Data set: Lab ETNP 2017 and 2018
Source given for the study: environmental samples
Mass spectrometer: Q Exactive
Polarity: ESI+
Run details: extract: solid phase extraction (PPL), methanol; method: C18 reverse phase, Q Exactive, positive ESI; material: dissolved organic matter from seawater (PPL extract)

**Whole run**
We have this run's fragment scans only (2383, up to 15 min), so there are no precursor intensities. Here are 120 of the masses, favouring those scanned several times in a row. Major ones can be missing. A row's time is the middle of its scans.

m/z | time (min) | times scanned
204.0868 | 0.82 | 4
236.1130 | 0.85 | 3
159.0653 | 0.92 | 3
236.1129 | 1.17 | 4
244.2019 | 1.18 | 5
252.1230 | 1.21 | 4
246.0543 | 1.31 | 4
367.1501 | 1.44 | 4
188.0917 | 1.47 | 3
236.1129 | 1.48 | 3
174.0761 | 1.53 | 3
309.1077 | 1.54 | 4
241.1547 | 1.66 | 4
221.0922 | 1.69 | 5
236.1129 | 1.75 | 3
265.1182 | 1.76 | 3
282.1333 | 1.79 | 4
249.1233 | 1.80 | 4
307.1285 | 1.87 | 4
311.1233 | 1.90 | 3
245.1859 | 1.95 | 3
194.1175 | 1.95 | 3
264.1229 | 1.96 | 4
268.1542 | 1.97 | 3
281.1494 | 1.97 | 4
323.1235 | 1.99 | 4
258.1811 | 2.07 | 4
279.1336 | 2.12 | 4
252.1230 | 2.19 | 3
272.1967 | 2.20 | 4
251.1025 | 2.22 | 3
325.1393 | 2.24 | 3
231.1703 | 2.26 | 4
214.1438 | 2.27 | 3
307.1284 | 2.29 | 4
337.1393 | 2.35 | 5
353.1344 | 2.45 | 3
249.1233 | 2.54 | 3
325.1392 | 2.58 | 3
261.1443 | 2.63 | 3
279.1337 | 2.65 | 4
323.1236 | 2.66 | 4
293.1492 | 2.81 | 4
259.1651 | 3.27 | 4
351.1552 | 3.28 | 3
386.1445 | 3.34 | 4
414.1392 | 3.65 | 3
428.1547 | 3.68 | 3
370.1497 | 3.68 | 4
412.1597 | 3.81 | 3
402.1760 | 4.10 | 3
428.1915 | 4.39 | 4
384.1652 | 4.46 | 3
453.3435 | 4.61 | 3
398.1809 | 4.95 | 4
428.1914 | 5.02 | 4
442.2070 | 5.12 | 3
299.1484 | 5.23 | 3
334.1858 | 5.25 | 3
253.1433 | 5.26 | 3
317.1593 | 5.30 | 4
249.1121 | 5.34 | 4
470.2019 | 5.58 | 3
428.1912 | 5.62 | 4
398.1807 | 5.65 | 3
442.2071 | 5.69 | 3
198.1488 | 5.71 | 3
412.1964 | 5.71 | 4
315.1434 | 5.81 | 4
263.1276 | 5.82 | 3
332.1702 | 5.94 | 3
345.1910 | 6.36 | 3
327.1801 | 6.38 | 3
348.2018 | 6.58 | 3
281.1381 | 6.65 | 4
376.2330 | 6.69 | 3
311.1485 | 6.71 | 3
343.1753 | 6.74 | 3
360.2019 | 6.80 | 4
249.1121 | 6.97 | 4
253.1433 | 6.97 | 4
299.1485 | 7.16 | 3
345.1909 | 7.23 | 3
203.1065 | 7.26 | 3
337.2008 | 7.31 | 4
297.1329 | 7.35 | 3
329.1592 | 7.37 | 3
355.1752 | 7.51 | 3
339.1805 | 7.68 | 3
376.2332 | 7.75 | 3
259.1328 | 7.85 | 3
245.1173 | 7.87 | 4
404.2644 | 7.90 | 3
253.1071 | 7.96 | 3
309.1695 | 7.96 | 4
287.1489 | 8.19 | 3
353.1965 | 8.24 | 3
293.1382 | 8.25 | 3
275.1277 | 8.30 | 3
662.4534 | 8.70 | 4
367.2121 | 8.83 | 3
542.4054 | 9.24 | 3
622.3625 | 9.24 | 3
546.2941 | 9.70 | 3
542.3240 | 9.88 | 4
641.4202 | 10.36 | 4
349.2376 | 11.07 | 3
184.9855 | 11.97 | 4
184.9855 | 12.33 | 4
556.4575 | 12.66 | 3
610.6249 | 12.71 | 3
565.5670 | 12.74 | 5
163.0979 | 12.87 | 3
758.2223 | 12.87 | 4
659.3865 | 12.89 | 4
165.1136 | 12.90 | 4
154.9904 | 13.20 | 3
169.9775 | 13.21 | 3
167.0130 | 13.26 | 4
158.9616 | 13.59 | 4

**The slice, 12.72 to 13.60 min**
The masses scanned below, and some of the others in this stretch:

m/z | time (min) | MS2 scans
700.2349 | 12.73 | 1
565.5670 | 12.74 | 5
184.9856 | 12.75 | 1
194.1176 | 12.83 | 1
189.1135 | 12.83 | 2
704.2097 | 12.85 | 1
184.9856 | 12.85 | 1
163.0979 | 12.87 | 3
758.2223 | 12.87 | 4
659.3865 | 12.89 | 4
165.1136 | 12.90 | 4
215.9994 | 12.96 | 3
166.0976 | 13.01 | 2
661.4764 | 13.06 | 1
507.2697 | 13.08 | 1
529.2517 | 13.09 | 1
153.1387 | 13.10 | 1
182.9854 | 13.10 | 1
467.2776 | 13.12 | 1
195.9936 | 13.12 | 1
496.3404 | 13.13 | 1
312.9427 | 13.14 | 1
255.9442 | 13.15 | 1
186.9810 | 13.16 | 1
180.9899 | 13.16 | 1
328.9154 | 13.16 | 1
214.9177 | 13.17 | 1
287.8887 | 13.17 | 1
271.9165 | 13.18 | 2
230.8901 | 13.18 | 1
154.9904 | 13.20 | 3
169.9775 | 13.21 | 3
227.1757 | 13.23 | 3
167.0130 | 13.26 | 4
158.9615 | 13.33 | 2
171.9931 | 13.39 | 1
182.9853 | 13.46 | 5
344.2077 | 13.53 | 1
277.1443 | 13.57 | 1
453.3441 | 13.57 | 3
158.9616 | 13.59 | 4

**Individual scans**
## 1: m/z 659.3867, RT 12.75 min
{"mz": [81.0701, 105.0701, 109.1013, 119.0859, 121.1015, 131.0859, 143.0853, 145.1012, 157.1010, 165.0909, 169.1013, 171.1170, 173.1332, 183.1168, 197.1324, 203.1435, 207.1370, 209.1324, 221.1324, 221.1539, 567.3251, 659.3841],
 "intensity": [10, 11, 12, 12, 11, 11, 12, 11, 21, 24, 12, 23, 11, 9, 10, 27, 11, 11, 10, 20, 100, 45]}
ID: Fragments with one fitting formula: 171.1170 C13H15+, 169.1013 C13H13+, 157.1010 C12H13+, 145.1012 C11H13+, 143.0853 C11H11+, 131.0859 C10H11+, 121.1015 C9H13+, 119.0859 C9H11+, 109.1013 C8H13+, 105.0701 C8H9+, 81.0701 C6H9+. No formula scored well. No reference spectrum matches.

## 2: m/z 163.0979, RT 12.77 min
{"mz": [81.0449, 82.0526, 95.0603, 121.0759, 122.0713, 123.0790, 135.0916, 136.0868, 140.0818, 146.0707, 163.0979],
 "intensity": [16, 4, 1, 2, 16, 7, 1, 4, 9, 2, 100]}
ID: Ion formula C8H11N4+; adduct and structure open. Estimated probability 1.00.
Peak formulas, by exact mass:
- 81.0449: C4H5N2+ (loss of C4H6N2)
- 95.0603: C5H7N2+ (loss of C3H4N2)
- 121.0759: C7H9N2+ (loss of CH2N2)
- 122.0713: C6H8N3+ (loss of C2H3N)
- 123.0790: C6H9N3+•
- 136.0868: C7H10N3+ (loss of HCN)
- 146.0707: C8H8N3+ (loss of NH3)
- 163.0979: precursor

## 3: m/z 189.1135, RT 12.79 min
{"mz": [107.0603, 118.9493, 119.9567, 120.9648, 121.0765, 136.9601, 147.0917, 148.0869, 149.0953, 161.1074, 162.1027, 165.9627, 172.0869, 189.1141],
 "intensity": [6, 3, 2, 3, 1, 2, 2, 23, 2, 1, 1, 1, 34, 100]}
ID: Ion formula C10H13N4+; adduct and structure open. Estimated probability 1.00.
Peak formulas, by exact mass:
- 107.0603: C6H7N2+ (loss of C4H6N2)
- 147.0917: C9H11N2+ (loss of CH2N2)
- 148.0869: C8H10N3+ (loss of C2H3N)
- 172.0869: C10H10N3+ (loss of NH3)
- 189.1141: precursor

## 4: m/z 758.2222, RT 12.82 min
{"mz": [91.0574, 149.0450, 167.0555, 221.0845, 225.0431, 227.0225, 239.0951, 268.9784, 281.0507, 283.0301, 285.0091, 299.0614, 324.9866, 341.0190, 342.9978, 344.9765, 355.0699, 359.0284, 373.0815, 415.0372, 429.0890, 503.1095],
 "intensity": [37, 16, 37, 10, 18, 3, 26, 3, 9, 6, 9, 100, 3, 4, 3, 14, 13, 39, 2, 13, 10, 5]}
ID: Reads as siloxane background ion. Estimated probability 0.95.

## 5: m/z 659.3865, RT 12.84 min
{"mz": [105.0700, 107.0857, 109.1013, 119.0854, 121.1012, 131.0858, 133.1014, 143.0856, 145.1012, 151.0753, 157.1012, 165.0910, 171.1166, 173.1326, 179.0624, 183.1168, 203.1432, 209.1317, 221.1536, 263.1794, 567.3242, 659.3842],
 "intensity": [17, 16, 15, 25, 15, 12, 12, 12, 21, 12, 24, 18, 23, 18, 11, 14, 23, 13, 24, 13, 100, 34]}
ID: Fragments with one fitting formula: 173.1326 C13H17+, 171.1166 C13H15+, 157.1012 C12H13+, 145.1012 C11H13+, 143.0856 C11H11+, 133.1014 C10H13+, 131.0858 C10H11+, 121.1012 C9H13+, 119.0854 C9H11+, 109.1013 C8H13+, 107.0857 C8H11+, 105.0700 C8H9+. Ranked ion formulas (unconfirmed): C41H56O5P+ 0.17; C31H55N4O11+ 0.14. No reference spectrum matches.

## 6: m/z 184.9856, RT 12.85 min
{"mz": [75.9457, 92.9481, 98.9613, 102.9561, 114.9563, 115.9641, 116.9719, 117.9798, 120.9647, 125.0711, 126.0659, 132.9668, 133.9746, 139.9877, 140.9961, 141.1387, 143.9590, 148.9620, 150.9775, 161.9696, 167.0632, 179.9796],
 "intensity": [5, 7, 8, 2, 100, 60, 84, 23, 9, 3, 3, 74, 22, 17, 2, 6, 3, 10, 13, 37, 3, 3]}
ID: Reads as inorganic or metal-containing ion. Estimated probability 0.80.

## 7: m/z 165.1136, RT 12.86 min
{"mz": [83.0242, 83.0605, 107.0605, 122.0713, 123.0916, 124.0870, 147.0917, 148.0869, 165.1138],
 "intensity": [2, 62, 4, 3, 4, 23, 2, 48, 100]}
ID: Ion formula C8H13N4+; adduct and structure open. Estimated probability 1.00.
Peak formulas, by exact mass:
- 83.0605: C4H7N2+ (loss of C4H6N2)
- 107.0605: C6H7N2+ (loss of C2H6N2)
- 122.0713: C6H8N3+ (loss of C2H5N)
- 123.0916: C7H11N2+ (loss of CH2N2)
- 124.0870: C6H10N3+ (loss of C2H3N)
- 148.0869: C8H10N3+ (loss of NH3)
- 165.1138: precursor

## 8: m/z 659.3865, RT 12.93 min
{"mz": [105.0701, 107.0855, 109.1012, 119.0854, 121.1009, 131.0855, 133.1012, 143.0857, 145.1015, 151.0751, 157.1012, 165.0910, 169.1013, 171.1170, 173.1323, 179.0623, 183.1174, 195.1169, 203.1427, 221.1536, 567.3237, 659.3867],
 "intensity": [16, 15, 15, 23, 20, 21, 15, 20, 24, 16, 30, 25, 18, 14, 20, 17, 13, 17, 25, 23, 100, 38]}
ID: Fragments with one fitting formula: 173.1323 C13H17+, 171.1170 C13H15+, 169.1013 C13H13+, 157.1012 C12H13+, 145.1015 C11H13+, 143.0857 C11H11+, 133.1012 C10H13+, 131.0855 C10H11+, 121.1009 C9H13+, 119.0854 C9H11+, 109.1012 C8H13+, 107.0855 C8H11+, 105.0701 C8H9+. Ranked ion formulas (unconfirmed): C41H56O5P+ 0.19. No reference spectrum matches.

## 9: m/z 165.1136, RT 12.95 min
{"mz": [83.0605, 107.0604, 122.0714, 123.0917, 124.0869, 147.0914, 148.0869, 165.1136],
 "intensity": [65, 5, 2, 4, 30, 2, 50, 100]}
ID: Ion formula C8H13N4+; adduct and structure open. Estimated probability 1.00.
Peak formulas, by exact mass:
- 83.0605: C4H7N2+ (loss of C4H6N2)
- 107.0604: C6H7N2+ (loss of C2H6N2)
- 123.0917: C7H11N2+ (loss of CH2N2)
- 124.0869: C6H10N3+ (loss of C2H3N)
- 148.0869: C8H10N3+ (loss of NH3)
- 165.1136: precursor

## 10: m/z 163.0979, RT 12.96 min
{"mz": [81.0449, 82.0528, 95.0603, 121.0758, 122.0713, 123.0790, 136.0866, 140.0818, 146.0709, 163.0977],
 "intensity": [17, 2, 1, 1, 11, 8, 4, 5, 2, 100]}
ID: Ion formula C8H11N4+; adduct and structure open. Estimated probability 1.00.
Peak formulas, by exact mass:
- 81.0449: C4H5N2+ (loss of C4H6N2)
- 95.0603: C5H7N2+ (loss of C3H4N2)
- 121.0758: C7H9N2+ (loss of CH2N2)
- 122.0713: C6H8N3+ (loss of C2H3N)
- 123.0790: C6H9N3+•
- 136.0866: C7H10N3+ (loss of HCN)
- 146.0709: C8H8N3+ (loss of NH3)
- 163.0977: precursor

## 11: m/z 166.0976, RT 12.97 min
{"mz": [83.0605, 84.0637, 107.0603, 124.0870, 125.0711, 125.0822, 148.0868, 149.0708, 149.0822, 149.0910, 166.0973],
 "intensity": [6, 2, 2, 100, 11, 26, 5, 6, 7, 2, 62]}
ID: Likely formula C8H11N3O ([M+H]+, ion C8H12N3O+). Estimated probability 0.88.
Peak formulas, by exact mass:
- 83.0605: C4H7N2+ (loss of C4H5NO)
- 124.0870: C6H10N3+ (loss of C2H2O)
- 125.0711: C6H9N2O+ (loss of C2H3N)
- 148.0868: C8H10N3+ (loss of H2O)
- 149.0708: C8H9N2O+ (loss of NH3)
- 166.0973: precursor
Possible structures for C8H11N3O [M+H]+ (probability):
- N-(2,5-dimethylpyrimidin-4-yl)acetamide, CC(=O)Nc1nc(C)ncc1C (in silico) 0.09
- CC(=O)Nc1cnc(C)nc1C (in silico) 0.04
- CC(=O)Nc1nc(C)cnc1C (in silico) 0.04
- something else 0.83

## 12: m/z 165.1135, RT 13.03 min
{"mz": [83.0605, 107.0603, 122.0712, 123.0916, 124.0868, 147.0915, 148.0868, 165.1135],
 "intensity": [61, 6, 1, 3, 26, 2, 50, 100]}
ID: Ion formula C8H13N4+; adduct and structure open. Estimated probability 1.00.
Peak formulas, by exact mass:
- 83.0605: C4H7N2+ (loss of C4H6N2)
- 107.0603: C6H7N2+ (loss of C2H6N2)
- 123.0916: C7H11N2+ (loss of CH2N2)
- 124.0868: C6H10N3+ (loss of C2H3N)
- 148.0868: C8H10N3+ (loss of NH3)
- 165.1135: precursor

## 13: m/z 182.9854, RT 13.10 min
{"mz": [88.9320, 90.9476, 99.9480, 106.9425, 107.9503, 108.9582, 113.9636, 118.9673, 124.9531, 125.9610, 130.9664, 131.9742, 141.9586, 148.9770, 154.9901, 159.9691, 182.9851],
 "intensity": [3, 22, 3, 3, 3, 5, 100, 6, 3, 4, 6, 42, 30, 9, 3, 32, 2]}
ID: Probably not a sample metabolite as such: iron adduct ion, FeC5H7N2O2+. Estimated probability 0.91.

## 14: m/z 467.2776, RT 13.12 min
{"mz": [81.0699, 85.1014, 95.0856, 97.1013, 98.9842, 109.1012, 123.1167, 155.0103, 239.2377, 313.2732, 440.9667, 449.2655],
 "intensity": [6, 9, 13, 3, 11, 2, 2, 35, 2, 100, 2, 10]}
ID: Best ion formula, uncertain: C22H44O8P+. Estimated probability 0.81. Class: Glycerophospholipids.
Peak formulas, by exact mass:
- 81.0699: C6H9+
- 85.1014: C6H13+
- 95.0856: C7H11+
- 98.9842: H4O4P+
- 155.0103: C3H8O5P+
- 313.2732: C19H37O3+
- 449.2655: C22H42O7P+ (loss of H2O)

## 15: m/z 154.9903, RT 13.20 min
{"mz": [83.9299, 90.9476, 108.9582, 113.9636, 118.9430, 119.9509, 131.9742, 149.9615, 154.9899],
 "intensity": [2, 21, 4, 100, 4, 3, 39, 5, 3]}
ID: Reads as inorganic or metal-containing ion. Estimated probability 0.80.

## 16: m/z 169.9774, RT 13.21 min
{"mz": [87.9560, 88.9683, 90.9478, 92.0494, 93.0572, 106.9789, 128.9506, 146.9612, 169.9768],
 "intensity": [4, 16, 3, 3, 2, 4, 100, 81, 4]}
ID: Reads as inorganic or metal-containing ion. Estimated probability 0.80.

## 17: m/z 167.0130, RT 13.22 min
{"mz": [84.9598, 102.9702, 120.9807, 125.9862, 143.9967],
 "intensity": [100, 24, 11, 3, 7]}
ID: Reads as inorganic or metal-containing ion. Estimated probability 0.80.

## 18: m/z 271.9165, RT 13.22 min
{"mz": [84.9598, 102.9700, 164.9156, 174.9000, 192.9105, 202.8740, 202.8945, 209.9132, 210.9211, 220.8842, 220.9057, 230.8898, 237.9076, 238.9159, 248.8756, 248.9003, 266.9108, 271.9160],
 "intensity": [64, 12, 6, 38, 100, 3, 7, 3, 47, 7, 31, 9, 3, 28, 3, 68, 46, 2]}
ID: Reads as inorganic or metal-containing ion. Estimated probability 0.80.

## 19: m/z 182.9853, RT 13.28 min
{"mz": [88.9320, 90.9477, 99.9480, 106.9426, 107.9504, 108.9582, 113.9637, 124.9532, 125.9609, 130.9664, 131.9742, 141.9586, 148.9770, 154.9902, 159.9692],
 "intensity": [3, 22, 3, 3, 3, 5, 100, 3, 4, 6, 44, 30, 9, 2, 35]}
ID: Probably not a sample metabolite as such: iron adduct ion, FeC5H7N2O2+. Estimated probability 0.91.

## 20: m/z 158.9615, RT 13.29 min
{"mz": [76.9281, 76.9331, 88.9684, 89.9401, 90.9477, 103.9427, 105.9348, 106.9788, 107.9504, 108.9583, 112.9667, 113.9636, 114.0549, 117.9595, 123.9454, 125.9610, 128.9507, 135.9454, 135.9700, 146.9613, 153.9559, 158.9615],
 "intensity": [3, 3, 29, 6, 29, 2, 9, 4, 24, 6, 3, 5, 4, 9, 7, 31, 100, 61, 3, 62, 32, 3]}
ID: Reads as salt cluster ion. Estimated probability 0.80.

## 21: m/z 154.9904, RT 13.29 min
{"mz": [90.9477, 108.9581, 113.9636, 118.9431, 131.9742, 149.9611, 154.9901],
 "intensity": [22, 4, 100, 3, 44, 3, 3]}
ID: Reads as inorganic or metal-containing ion. Estimated probability 0.80.

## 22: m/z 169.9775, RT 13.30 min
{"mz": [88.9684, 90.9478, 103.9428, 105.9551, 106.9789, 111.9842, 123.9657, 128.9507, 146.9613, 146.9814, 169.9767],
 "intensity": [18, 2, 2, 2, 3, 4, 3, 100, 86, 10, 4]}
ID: Reads as inorganic or metal-containing ion. Estimated probability 0.80.

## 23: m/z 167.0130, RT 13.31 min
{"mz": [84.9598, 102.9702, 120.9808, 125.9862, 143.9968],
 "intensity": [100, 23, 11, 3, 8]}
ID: Reads as inorganic or metal-containing ion. Estimated probability 0.80.

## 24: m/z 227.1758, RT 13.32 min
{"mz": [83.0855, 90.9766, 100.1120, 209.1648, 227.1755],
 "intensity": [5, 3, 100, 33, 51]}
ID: Likely formula C12H22N2O2 ([M+H]+, ion C12H23N2O2+). Estimated probability 0.85.
Peak formulas, by exact mass:
- 83.0855: C6H11+
- 100.1120: C6H14N+
- 209.1648: C12H21N2O+ (loss of H2O)
- 227.1755: precursor
Possible structures for C12H22N2O2 [M+H]+ (probability):
- 1,8-diazacyclotetradecane-2,7-dione, O=C1CCCCC(=O)NCCCCCCN1 0.38
- something else 0.62

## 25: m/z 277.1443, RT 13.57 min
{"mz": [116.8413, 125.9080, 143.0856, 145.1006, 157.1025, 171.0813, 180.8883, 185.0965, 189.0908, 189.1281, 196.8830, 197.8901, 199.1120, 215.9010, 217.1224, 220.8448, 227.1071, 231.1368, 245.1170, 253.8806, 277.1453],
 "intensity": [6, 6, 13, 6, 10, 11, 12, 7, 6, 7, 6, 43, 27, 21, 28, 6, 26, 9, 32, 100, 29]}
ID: Ion formula C16H21O4+; adduct and structure open.

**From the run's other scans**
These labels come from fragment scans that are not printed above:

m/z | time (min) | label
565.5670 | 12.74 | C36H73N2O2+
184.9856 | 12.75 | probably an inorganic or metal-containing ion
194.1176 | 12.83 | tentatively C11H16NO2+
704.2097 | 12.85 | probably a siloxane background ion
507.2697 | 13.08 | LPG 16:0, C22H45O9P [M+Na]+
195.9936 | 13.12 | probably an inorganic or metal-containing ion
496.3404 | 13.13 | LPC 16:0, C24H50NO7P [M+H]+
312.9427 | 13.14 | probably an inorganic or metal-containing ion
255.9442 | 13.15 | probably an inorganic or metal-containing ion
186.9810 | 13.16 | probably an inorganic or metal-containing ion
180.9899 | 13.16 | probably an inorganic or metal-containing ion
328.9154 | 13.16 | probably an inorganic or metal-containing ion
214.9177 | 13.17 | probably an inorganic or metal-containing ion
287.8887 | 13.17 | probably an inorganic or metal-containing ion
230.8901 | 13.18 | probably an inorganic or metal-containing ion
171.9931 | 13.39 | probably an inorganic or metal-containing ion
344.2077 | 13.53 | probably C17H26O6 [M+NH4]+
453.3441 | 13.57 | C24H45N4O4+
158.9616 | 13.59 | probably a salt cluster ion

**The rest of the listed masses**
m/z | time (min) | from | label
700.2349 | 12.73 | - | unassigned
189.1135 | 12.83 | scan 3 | C10H13N4+
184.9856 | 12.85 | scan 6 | probably an inorganic or metal-containing ion
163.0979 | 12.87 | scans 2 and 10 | C8H11N4+
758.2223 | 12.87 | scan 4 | probably a siloxane background ion
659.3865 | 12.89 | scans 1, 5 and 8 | unassigned
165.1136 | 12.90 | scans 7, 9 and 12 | C8H13N4+
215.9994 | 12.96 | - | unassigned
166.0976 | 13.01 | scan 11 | probably C8H11N3O [M+H]+
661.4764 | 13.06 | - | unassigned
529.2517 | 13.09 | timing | probably [M+2Na-H]+ of the molecule that gives 507.2697 (LPG 16:0)
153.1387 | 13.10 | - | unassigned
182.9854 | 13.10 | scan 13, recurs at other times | probably an iron adduct ion (perhaps background, or a peak's tail)
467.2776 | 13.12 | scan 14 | tentatively C22H44O8P+
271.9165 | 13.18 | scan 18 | probably an inorganic or metal-containing ion
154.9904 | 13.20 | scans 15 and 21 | probably an inorganic or metal-containing ion
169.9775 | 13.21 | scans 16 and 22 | probably an inorganic or metal-containing ion
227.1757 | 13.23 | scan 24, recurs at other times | probably C12H22N2O2 [M+H]+ (perhaps background, or a peak's tail)
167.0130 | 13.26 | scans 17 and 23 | probably an inorganic or metal-containing ion
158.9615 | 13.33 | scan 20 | probably a salt cluster ion
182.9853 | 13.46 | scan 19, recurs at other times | probably an iron adduct ion (perhaps background, or a peak's tail)
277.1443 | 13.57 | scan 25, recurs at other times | probably C16H21O4+ (perhaps background, or a peak's tail)

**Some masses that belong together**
- At 13.08 min, 2 masses probably come from one molecule, LPG 16:0 (C22H45O9P): 507.2697 [M+Na]+ and 529.2517 [M+2Na-H]+.